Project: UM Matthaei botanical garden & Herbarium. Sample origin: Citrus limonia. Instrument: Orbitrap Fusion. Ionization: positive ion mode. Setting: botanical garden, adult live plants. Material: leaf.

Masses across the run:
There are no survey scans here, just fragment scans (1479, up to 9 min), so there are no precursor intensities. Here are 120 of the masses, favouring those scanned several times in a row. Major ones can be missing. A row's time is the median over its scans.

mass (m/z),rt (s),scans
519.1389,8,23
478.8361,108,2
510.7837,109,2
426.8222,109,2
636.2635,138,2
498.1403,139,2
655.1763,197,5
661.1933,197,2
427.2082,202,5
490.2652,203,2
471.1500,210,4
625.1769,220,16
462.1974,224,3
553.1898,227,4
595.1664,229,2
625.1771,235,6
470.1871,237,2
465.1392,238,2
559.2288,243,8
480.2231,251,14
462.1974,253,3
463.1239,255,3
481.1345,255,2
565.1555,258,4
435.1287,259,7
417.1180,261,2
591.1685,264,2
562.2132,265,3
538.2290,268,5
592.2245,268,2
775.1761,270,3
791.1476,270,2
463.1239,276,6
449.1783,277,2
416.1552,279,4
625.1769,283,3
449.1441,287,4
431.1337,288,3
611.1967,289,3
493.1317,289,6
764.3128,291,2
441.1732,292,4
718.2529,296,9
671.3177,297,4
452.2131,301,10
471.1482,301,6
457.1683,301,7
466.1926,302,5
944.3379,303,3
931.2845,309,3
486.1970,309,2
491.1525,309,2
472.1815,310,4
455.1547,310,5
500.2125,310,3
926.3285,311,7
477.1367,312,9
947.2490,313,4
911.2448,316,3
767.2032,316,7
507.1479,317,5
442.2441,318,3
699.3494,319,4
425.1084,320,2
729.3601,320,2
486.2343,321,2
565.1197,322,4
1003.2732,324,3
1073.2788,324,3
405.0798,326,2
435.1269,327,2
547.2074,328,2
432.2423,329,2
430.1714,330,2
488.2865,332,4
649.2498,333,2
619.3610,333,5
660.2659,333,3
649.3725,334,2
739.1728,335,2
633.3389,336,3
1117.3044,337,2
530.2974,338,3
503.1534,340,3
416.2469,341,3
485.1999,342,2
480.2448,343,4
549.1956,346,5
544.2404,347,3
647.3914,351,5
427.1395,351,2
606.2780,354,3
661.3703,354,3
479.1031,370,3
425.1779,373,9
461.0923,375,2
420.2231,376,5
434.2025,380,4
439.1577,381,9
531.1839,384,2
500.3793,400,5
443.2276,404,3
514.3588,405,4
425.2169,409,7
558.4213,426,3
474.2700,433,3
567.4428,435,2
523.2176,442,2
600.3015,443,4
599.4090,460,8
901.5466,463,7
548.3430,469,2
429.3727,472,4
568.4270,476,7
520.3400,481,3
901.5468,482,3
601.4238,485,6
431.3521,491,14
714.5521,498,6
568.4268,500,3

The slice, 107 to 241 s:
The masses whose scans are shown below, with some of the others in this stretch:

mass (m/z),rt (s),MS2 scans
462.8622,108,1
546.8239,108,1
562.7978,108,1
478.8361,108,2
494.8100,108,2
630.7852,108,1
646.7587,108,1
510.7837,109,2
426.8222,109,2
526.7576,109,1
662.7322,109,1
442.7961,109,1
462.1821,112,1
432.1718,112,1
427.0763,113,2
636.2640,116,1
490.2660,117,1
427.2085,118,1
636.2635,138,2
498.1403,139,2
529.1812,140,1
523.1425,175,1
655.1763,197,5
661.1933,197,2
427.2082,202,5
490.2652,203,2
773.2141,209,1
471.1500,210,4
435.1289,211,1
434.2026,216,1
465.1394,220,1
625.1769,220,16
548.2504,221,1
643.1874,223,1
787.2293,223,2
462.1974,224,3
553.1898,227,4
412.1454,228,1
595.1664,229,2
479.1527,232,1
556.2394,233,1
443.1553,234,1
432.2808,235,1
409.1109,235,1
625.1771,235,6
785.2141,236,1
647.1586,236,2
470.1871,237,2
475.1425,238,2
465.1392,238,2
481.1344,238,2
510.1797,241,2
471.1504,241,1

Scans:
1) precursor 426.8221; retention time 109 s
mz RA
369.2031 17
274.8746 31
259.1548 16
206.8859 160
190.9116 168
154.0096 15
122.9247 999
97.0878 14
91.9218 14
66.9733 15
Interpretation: Likely inorganic or metal-containing ion.

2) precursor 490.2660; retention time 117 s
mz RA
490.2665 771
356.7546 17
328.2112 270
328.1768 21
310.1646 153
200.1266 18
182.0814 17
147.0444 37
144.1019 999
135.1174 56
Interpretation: Tentative formulas, best first: C23H40NO10+, score 0.25. By mass alone: 144.1019 C7H14NO2+, 135.1174 C10H15+.

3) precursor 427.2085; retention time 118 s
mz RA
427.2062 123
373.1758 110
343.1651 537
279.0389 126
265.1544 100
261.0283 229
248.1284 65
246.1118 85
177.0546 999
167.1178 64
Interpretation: Likely formula C20H30N2O8 ([M+H]+, ion C20H31N2O8+).
Peaks: 167.1178 C9H15N2O+; 177.0546 C10H9O3+; 246.1118 C14H16NO3+; 248.1284 C14H18NO3+; 265.1544 C14H21N2O3+; 343.1651 C19H23N2O4+; 373.1758 C20H25N2O5+ (3 H2O lost); 427.2062 precursor
Ranked candidates for C20H30N2O8 [M+H]+: COc1cc(C=CC(=O)NCCCCNCC(=O)C(O)C(O)C(O)CO)ccc1O (in silico) (0.22); other (0.78)

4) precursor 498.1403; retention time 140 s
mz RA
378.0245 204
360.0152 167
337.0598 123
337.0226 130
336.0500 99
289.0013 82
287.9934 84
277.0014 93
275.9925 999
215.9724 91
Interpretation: Reads as iron adduct ion (FeC18H34O12+).

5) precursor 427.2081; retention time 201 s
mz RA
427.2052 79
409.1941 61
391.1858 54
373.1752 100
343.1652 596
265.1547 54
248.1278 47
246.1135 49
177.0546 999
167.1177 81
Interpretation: Likely formula C20H30N2O8 ([M+H]+, ion C20H31N2O8+).
Peaks: 167.1177 C9H15N2O+; 177.0546 C10H9O3+; 246.1135 C14H16NO3+; 248.1278 C14H18NO3+; 265.1547 C14H21N2O3+; 343.1652 C19H23N2O4+; 373.1752 C20H25N2O5+ (3 H2O lost); 391.1858 C20H27N2O6+ (2 H2O lost); 427.2052 precursor
Ranked candidates for C20H30N2O8 [M+H]+: COc1cc(C=CC(=O)NCCCCNCC(=O)C(O)C(O)C(O)CO)ccc1O (in silico) (0.22); other (0.78)

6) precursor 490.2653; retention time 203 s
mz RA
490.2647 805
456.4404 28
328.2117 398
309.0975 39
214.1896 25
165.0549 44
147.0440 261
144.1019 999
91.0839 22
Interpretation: Ion formula probably C23H40NO10+. This scan alone may not settle the call.
Peaks: 147.0440 C9H7O2+; 165.0549 C9H9O3+; 328.2117 C17H30NO5+; 490.2647 precursor

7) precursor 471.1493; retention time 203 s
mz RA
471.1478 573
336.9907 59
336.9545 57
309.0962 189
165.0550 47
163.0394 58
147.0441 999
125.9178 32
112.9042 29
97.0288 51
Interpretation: [M+H-H2O]+ of C21H28O13; probably O=C(C=Cc1ccc(O)cc1)OCC1OC(O)C(OC2OC(CO)C(O)C(O)C2O)C(O)C1O or a near isomer. Likely class: Cinnamic acids and derivatives.
Peaks: 97.0288 C5H5O2+; 147.0441 C9H7O2+; 163.0394 C9H7O3+; 165.0550 C9H9O3+; 471.1478 precursor

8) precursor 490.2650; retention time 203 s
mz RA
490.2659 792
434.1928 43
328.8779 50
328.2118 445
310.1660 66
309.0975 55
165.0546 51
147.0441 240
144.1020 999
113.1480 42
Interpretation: Ion formula probably C23H40NO10+. This scan alone may not settle the call.
Peaks: 147.0441 C9H7O2+; 165.0546 C9H9O3+; 310.1660 C16H24NO5+; 328.2118 C17H30NO5+; 490.2659 precursor

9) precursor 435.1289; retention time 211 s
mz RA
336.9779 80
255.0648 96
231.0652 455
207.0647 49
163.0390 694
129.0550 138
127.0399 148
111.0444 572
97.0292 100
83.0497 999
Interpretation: Ion formula probably C21H23O10+.
Peaks: 83.0497 C5H7O+; 97.0292 C5H5O2+; 111.0444 C6H7O2+; 127.0399 C6H7O3+; 129.0550 C6H9O3+; 163.0390 C9H7O3+; 207.0647 C11H11O4+; 231.0652 C13H11O4+; 255.0648 C15H11O4+

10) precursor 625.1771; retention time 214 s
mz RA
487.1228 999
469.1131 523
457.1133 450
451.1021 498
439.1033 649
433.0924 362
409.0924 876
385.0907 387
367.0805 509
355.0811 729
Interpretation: Composition C28H33O16+; not identified further.

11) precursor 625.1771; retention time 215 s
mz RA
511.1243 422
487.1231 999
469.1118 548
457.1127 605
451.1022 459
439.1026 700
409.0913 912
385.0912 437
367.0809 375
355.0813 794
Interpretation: Composition C28H33O16+; not identified further.

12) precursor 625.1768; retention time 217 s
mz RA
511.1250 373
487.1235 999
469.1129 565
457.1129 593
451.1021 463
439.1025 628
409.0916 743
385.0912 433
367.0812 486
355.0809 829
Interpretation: Composition C28H33O16+; not identified further.

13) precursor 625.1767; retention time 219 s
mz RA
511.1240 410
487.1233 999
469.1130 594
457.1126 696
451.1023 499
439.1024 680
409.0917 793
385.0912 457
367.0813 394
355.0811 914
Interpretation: Composition C28H33O16+; not identified further.
Peaks: 355.0811 C19H15O7+; 367.0813 C20H15O7+; 385.0912 C20H17O8+; 457.1126 C23H21O10+; 487.1233 C24H23O11+; 511.1240 C26H23O11+

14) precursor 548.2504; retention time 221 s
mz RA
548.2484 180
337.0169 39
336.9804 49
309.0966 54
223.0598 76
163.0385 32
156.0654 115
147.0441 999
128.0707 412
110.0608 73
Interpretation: Tentative formulas, best first: C28H38NO10+, score 0.17. By mass alone: 156.0654 C7H10NO3+, 128.0707 C6H10NO2+.

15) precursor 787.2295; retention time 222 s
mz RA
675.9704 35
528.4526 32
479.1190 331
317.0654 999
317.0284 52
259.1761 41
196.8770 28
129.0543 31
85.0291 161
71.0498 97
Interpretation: Likely formula C34H42O21 ([M+H]+, ion C34H43O21+). Likely class: Flavonoids.
Peaks: 71.0498 C4H7O+; 85.0291 C4H5O2+; 317.0654 C16H13O7+; 479.1190 C22H23O12+
Ranked candidates for C34H42O21 [M+H]+: COc1cc(-c2oc3cc(OC4OC(CO)C(O)C(O)C4O)cc(O)c3c(=O)c2OC2OC(COC3OC(C)C(O)C(O)C3O)C(O)C(O)C2O)ccc1O (0.12); COc1cc(-c2oc3cc(OC4OC(CO)C(O)C(O)C4O)cc(O)c3c(=O)c2OC2OC(CO)C(O)C(O)C2OC2OC(C)C(O)C(O)C2O)ccc1O (0.06); COc1cc(-c2oc3cc(OC4OC(COC5OC(C)C(O)C(O)C5O)C(O)C(O)C4O)cc(O)c3c(=O)c2OC2OC(CO)C(O)C(O)C2O)ccc1O (0.05); COc1ccc(-c2oc3cc(OC4OC(CO)C(O)C(O)C4O)cc(O)c3c(=O)c2OC2OC(COC3OC(C)C(O)C(O)C3O)C(O)C(O)C2O)cc1O (0.05); other (0.72)

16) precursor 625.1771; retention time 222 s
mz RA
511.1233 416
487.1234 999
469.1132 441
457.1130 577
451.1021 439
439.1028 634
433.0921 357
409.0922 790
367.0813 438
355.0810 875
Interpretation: Composition C28H33O16+; not identified further.
Peaks: 355.0810 C19H15O7+; 367.0813 C20H15O7+; 457.1130 C23H21O10+; 487.1234 C24H23O11+; 511.1233 C26H23O11+

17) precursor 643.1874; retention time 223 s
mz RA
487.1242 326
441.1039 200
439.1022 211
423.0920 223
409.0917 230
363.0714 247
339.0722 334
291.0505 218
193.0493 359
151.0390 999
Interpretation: Likely formula C28H34O17 ([M+H]+, ion C28H35O17+).
Peaks: 151.0390 C8H7O3+; 193.0493 C10H9O4+; 291.0505 C14H11O7+; 339.0722 C15H15O9+; 363.0714 C17H15O9+; 423.0920 C19H19O11+; 441.1039 C19H21O12+

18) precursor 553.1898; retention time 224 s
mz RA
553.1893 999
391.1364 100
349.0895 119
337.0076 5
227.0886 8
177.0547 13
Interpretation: Ion formula probably C24H34NaO13+.
Peaks: 177.0547 C10H9O3+; 227.0886 C9H16NaO5+; 349.0895 C15H18NaO8+; 391.1364 C18H24NaO8+; 553.1893 precursor

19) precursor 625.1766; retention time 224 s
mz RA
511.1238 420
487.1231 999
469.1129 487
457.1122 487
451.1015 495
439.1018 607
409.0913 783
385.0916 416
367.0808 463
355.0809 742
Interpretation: Composition C28H33O16+; not identified further.
Peaks: 355.0809 C19H15O7+; 367.0808 C20H15O7+; 385.0916 C20H17O8+; 457.1122 C23H21O10+; 487.1231 C24H23O11+; 511.1238 C26H23O11+

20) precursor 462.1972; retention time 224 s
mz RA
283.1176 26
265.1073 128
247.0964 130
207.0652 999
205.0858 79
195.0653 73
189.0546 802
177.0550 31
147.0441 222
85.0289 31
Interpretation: Likely formula C20H28O11 ([M+NH4]+, ion C20H32NO11+). Likely class: Organooxygen compounds.
Peaks: 147.0441 C9H7O2+; 189.0546 C11H9O3+; 195.0653 C10H11O4+; 205.0858 C12H13O3+; 207.0652 C11H11O4+; 247.0964 C14H15O4+; 265.1073 C14H17O5+
Ranked candidates for C20H28O11 [M+NH4]+: CC(C)(O)C1Oc2ccc(CCC(=O)O)c(OC3OC(CO)C(O)C(O)C3O)c2C1O (0.19); other (0.81)

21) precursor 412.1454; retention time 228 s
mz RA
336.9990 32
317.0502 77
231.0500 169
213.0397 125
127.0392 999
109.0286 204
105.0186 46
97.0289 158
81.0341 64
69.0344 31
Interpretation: Ion formula probably C15H26NO12+.
Peaks: 81.0341 C5H5O+; 97.0289 C5H5O2+; 105.0186 C3H5O4+; 109.0286 C6H5O2+; 127.0392 C6H7O3+; 213.0397 C9H9O6+; 231.0500 C9H11O7+; 317.0502 C12H13O10+

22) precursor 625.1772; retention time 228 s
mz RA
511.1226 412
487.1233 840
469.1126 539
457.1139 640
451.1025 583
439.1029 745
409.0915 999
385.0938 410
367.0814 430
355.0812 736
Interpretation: Composition C28H33O16+; not identified further.

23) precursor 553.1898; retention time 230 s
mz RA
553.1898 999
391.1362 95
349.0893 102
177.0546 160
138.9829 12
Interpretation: Ion formula probably C24H34NaO13+.
Peaks: 177.0546 C10H9O3+; 349.0893 C15H18NaO8+; 391.1362 C18H24NaO8+; 553.1898 precursor

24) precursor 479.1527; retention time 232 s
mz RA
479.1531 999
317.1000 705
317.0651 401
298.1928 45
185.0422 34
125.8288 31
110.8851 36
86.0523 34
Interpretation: Ion formula probably C21H28NaO11+.
Peaks: 185.0422 C6H10NaO5+; 317.1000 C15H18NaO6+; 479.1531 precursor

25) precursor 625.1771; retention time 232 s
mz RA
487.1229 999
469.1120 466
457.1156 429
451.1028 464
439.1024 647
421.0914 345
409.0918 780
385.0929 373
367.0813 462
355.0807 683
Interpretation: Composition C28H33O16+; not identified further.

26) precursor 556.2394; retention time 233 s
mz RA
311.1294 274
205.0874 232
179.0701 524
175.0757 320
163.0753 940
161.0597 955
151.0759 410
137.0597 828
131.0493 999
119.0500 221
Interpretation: Composition C26H38NO12+; not identified further.
Peaks: 119.0500 C8H7O+; 131.0493 C9H7O+; 137.0597 C8H9O2+; 151.0759 C9H11O2+; 161.0597 C10H9O2+; 163.0753 C10H11O2+; 175.0757 C11H11O2+; 179.0701 C10H11O3+

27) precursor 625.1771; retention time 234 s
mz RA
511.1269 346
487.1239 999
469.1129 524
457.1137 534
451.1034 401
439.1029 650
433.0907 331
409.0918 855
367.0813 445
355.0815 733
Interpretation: Composition C28H33O16+; not identified further.

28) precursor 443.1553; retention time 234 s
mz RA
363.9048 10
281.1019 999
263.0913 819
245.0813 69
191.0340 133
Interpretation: Composition C20H27O11+; not identified further.
Peaks: 191.0340 C10H7O4+; 245.0813 C14H13O4+; 263.0913 C14H15O5+; 281.1019 C14H17O6+

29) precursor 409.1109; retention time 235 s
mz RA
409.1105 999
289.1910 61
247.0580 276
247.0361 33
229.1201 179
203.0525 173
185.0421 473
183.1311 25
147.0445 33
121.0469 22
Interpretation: Likely formula C17H22O10 ([M+Na]+, ion C17H22NaO10+).
Peaks: 147.0445 C9H7O2+; 185.0421 C6H10NaO5+; 203.0525 C6H12NaO6+; 229.1201 C13H18NaO2+; 247.0580 C11H12NaO5+; 409.1105 precursor

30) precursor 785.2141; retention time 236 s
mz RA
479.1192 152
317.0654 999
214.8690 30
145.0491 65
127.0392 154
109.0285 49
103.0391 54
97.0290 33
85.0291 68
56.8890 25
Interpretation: Likely formula C34H40O21 ([M+H]+, ion C34H41O21+).
Peaks: 85.0291 C4H5O2+; 103.0391 C4H7O3+; 109.0285 C6H5O2+; 127.0392 C6H7O3+; 145.0491 C6H9O4+; 317.0654 C16H13O7+; 479.1192 C22H23O12+

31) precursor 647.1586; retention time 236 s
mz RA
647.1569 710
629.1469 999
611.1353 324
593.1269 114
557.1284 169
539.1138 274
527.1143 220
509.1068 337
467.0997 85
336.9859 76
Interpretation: Likely formula C28H32O16 ([M+Na]+, ion C28H32NaO16+).
Peaks: 629.1469 C28H30NaO15+ (H2O lost); 647.1569 precursor
Ranked candidates for C28H32O16 [M+Na]+: 3,8-Di-C-glucopyranosyldiosmetin, COc1ccc(-c2oc3c(C4OC(CO)C(O)C(O)C4O)c(O)cc(O)c3c(=O)c2C2OC(CO)C(O)C(O)C2O)cc1O (0.19); COc1cc(-c2cc(=O)c3c(O)c(C4OC(CO)C(O)C(O)C4O)c(O)c(C4OC(CO)C(O)C(O)C4O)c3o2)ccc1O (0.10); COc1ccc(-c2cc(=O)c3c(O)c(C4OC(CO)C(O)C(O)C4O)c(O)c(C4OC(CO)C(O)C(O)C4O)c3o2)cc1O (0.10); COc1ccc(-c2oc3c(C4OC(CO)C(O)C(O)C4O)c(O)c(C4OC(CO)C(O)C(O)C4O)c(O)c3c(=O)c2O)cc1 (0.04); other (0.57)

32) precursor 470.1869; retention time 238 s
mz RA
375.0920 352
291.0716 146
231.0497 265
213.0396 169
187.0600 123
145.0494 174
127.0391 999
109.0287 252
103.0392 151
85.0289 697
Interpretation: Likely formula C18H28O13 ([M+NH4]+, ion C18H32NO13+).
Peaks: 85.0289 C4H5O2+; 103.0392 C4H7O3+; 109.0287 C6H5O2+; 127.0391 C6H7O3+; 145.0494 C6H9O4+; 187.0600 C8H11O5+; 213.0396 C9H9O6+; 231.0497 C9H11O7+; 291.0716 C11H15O9+; 375.0920 C15H19O11+

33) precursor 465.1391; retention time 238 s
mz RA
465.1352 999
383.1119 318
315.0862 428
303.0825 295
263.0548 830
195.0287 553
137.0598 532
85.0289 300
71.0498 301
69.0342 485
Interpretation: Level 3: related to the [M+H]+ ion of Astilbin, CC1OC(OC2C(=O)c3c(O)cc(O)cc3OC2c2ccc(O)c(O)c2)C(O)C(O)C1O, with +CH2 (+14.0157 Da). Ion C22H25O11+, neutral C22H24O11. The link is tentative.
Peaks: 69.0342 C4H5O+; 71.0498 C4H7O+; 85.0289 C4H5O2+; 137.0598 C8H9O2+; 195.0287 C9H7O5+; 263.0548 C13H11O6+; 315.0862 C17H15O6+; 383.1119 C21H19O7+; 465.1352 precursor

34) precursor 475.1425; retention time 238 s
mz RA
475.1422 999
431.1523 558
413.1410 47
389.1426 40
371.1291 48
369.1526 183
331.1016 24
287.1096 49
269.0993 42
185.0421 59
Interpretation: Elutes with scan 32, and the two masses fit one molecule, C18H28O13, as [M+NH4]+ there and [M+Na]+ here. The ion is then C18H28NaO13+.
Peaks: 185.0421 C6H10NaO5+; 269.0993 C11H18NaO6+; 287.1096 C11H20NaO7+; 369.1526 C16H26NaO8+; 389.1426 C15H26NaO10+ (C3H2O3 lost); 413.1410 C17H26NaO10+ (CH2O3 lost); 431.1523 C17H28NaO11+ (CO2 lost); 475.1422 precursor

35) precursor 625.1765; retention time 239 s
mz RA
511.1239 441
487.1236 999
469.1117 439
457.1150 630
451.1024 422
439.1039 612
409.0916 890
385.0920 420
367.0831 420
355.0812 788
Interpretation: Elutes with scan 31, and the two masses fit one molecule, C28H32O16, as [M+Na]+ there and [M+H]+ here. So this ion is probably C28H33O16+.

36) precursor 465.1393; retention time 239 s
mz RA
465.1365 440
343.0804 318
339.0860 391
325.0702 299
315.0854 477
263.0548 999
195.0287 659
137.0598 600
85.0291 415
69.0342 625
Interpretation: [M+H]+ of C22H24O11; a weak lead is COc1cc(C2Oc3cc(O)cc(O)c3C(=O)C2OC2OC(C)C(O)C(O)C2O)ccc1O or something close to it. Likely class: Flavonoids.
Peaks: 69.0342 C4H5O+; 85.0291 C4H5O2+; 137.0598 C8H9O2+; 195.0287 C9H7O5+; 263.0548 C13H11O6+; 339.0860 C19H15O6+; 465.1365 precursor

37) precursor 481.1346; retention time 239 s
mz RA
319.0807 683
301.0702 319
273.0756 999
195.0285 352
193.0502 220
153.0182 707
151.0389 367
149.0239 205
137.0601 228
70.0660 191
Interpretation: Neutral losses: C6H12O6 to 301.0702. By mass alone: 137.0601 C8H9O2+.

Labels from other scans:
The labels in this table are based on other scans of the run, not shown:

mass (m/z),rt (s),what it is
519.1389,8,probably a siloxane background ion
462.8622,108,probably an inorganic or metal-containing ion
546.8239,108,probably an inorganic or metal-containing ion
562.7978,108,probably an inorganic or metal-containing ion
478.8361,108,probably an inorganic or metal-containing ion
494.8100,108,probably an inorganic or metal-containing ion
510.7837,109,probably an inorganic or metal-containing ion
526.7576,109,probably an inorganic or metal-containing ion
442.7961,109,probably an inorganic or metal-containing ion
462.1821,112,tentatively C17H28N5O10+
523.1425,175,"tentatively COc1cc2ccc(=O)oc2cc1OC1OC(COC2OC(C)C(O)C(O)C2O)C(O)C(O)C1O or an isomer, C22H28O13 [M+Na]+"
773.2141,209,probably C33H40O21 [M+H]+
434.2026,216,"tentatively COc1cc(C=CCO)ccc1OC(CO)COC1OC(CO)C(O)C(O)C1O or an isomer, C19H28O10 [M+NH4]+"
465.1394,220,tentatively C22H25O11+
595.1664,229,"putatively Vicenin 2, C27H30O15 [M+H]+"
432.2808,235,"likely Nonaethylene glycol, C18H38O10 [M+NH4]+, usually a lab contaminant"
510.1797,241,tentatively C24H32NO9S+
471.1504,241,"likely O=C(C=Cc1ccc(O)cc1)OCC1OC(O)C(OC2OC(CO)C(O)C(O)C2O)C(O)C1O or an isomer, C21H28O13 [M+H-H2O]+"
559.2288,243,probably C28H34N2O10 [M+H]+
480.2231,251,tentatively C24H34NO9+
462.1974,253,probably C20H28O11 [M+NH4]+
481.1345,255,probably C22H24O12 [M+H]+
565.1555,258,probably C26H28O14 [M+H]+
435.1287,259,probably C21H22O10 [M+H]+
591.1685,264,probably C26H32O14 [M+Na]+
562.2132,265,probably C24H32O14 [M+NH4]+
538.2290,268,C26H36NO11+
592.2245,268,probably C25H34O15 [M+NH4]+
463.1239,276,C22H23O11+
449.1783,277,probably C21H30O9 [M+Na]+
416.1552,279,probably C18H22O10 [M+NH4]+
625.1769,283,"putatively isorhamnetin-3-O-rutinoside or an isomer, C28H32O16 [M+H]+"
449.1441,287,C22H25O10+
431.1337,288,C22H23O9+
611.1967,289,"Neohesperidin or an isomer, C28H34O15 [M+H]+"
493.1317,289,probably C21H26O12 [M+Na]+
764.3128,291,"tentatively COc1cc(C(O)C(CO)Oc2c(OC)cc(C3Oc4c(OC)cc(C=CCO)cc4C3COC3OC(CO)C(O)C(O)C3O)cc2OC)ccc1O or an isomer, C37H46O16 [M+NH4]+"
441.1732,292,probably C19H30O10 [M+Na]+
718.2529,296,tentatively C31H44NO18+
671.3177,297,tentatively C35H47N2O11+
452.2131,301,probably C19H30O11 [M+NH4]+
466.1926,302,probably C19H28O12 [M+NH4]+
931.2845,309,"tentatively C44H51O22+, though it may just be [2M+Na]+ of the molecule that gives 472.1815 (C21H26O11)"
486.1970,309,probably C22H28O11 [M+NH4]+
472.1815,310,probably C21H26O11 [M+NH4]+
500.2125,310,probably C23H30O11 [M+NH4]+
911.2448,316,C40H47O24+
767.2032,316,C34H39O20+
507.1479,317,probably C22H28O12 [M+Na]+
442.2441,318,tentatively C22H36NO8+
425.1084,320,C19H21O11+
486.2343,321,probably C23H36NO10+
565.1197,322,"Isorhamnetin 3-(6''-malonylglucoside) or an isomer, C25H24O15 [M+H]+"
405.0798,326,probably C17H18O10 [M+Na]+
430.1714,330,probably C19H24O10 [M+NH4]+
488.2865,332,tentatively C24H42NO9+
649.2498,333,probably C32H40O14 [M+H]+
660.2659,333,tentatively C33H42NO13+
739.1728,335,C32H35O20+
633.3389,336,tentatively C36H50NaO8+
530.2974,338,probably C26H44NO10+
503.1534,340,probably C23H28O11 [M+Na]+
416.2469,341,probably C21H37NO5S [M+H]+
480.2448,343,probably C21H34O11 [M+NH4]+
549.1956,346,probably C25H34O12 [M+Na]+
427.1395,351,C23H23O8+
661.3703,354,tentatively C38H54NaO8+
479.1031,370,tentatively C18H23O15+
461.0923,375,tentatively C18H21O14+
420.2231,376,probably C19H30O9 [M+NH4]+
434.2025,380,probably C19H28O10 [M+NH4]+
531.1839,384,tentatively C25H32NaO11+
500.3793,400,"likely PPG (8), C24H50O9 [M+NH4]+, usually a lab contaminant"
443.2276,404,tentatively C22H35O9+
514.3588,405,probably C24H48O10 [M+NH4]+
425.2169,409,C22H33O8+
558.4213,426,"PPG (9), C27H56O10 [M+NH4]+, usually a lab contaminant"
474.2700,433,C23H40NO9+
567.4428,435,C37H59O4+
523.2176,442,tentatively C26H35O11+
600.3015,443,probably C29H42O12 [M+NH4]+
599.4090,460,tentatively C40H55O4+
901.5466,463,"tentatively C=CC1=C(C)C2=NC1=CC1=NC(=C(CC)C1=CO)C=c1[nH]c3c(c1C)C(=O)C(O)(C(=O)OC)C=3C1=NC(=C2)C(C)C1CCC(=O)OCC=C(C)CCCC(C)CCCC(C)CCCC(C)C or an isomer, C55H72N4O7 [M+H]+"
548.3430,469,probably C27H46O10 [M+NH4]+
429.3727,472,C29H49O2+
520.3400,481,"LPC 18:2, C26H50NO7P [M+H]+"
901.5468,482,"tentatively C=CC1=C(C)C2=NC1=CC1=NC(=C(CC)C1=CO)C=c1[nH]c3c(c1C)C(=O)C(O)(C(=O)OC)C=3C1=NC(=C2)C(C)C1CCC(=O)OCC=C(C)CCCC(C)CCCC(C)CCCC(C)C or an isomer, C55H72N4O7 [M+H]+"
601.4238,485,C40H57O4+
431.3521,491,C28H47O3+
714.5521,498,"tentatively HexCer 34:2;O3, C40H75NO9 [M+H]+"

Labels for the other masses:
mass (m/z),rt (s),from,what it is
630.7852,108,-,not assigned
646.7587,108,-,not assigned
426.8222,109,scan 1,probably an inorganic or metal-containing ion
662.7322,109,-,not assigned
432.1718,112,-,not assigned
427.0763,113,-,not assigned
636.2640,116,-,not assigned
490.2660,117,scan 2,not assigned
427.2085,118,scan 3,probably C20H30N2O8 [M+H]+
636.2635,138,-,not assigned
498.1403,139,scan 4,probably an iron adduct ion
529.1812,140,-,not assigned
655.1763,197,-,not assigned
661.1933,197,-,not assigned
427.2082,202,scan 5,probably C20H30N2O8 [M+H]+
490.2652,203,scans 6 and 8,tentatively C23H40NO10+
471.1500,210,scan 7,"likely O=C(C=Cc1ccc(O)cc1)OCC1OC(O)C(OC2OC(CO)C(O)C(O)C2O)C(O)C1O or an isomer, C21H28O13 [M+H-H2O]+"
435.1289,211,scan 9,tentatively C21H23O10+
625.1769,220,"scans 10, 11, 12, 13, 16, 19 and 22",probably C28H33O16+
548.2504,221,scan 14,not assigned
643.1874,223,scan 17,probably C28H34O17 [M+H]+
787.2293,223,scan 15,probably C34H42O21 [M+H]+
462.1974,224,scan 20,probably C20H28O11 [M+NH4]+
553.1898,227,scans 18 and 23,tentatively C24H34NaO13+
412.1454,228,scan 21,tentatively C15H26NO12+
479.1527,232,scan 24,tentatively C21H28NaO11+
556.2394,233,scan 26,C26H38NO12+
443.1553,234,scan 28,C20H27O11+
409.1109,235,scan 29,probably C17H22O10 [M+Na]+
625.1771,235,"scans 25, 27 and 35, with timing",probably [M+H]+ of the molecule that gives 647.1586 (C28H32O16)
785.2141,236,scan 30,probably C34H40O21 [M+H]+
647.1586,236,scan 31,probably C28H32O16 [M+Na]+
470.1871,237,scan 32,probably C18H28O13 [M+NH4]+
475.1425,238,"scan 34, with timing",probably [M+Na]+ of the molecule that gives 470.1871 (C18H28O13)
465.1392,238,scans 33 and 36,"tentatively COc1cc(C2Oc3cc(O)cc(O)c3C(=O)C2OC2OC(C)C(O)C(O)C2O)ccc1O or an isomer, C22H24O11 [M+H]+"
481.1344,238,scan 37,not assigned
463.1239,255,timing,probably [M+H-H2O]+ of the molecule that gives 481.1345 (C22H24O12)
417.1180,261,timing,probably [M+H-H2O]+ of the molecule that gives 435.1287 (C21H22O10)
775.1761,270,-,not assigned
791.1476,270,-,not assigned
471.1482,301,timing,probably [M+Na]+ of the molecule that gives 466.1926 (C19H28O12)
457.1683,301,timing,probably [M+Na]+ of the molecule that gives 452.2131 (C19H30O11)
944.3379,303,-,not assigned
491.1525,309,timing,probably [M+Na]+ of the molecule that gives 486.1970 (C22H28O11)
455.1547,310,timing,probably [M+H]+ of the molecule that gives 472.1815 (C21H26O11)
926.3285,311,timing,probably [2M+NH4]+ of the molecule that gives 472.1815 (C21H26O11)
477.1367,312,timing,probably [M+Na]+ of the molecule that gives 472.1815 (C21H26O11)
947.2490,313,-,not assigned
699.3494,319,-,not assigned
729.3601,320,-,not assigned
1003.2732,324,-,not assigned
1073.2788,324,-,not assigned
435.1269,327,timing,probably [M+Na]+ of the molecule that gives 430.1714 (C19H24O10)
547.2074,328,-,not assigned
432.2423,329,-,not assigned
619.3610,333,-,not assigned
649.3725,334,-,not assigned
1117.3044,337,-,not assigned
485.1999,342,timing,probably [M+Na]+ of the molecule that gives 480.2448 (C21H34O11)
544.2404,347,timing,probably [M+NH4]+ of the molecule that gives 549.1956 (C25H34O12)
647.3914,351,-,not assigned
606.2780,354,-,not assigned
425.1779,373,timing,probably [M+Na]+ of the molecule that gives 420.2231 (C19H30O9)
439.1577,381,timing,probably [M+Na]+ of the molecule that gives 434.2025 (C19H28O10)
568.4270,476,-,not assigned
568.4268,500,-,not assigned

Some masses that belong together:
- At 236 s, 2 masses probably come from one molecule, C28H32O16: 647.1586 [M+Na]+ and 625.1771 [M+H]+.
- At 237 s, 2 masses probably come from one molecule, C18H28O13: 470.1871 [M+NH4]+ and 475.1425 [M+Na]+.
- At 255 s, 2 masses probably come from one molecule, C22H24O12: 481.1345 [M+H]+ and 463.1239 [M+H-H2O]+.
- At 259 s, 2 masses probably come from one molecule, C21H22O10: 435.1287 [M+H]+ and 417.1180 [M+H-H2O]+.
- At 301 s, 2 masses probably come from one molecule, C19H30O11: 452.2131 [M+NH4]+ and 457.1683 [M+Na]+.
- At 302 s, 2 masses probably come from one molecule, C19H28O12: 466.1926 [M+NH4]+ and 471.1482 [M+Na]+.
- At 309 s, 2 masses probably come from one molecule, C22H28O11: 486.1970 [M+NH4]+ and 491.1525 [M+Na]+.
- At 310 s, 4 masses probably come from one molecule, C21H26O11: 472.1815 [M+NH4]+, 455.1547 [M+H]+, 477.1367 [M+Na]+ and 926.3285 [2M+NH4]+.
- At 330 s, 2 masses probably come from one molecule, C19H24O10: 430.1714 [M+NH4]+ and 435.1269 [M+Na]+.
- At 343 s, 2 masses probably come from one molecule, C21H34O11: 480.2448 [M+NH4]+ and 485.1999 [M+Na]+.
- At 346 s, 2 masses probably come from one molecule, C25H34O12: 549.1956 [M+Na]+ and 544.2404 [M+NH4]+.
- At 376 s, 2 masses probably come from one molecule, C19H30O9: 420.2231 [M+NH4]+ and 425.1779 [M+Na]+.
- At 380 s, 2 masses probably come from one molecule, C19H28O10: 434.2025 [M+NH4]+ and 439.1577 [M+Na]+.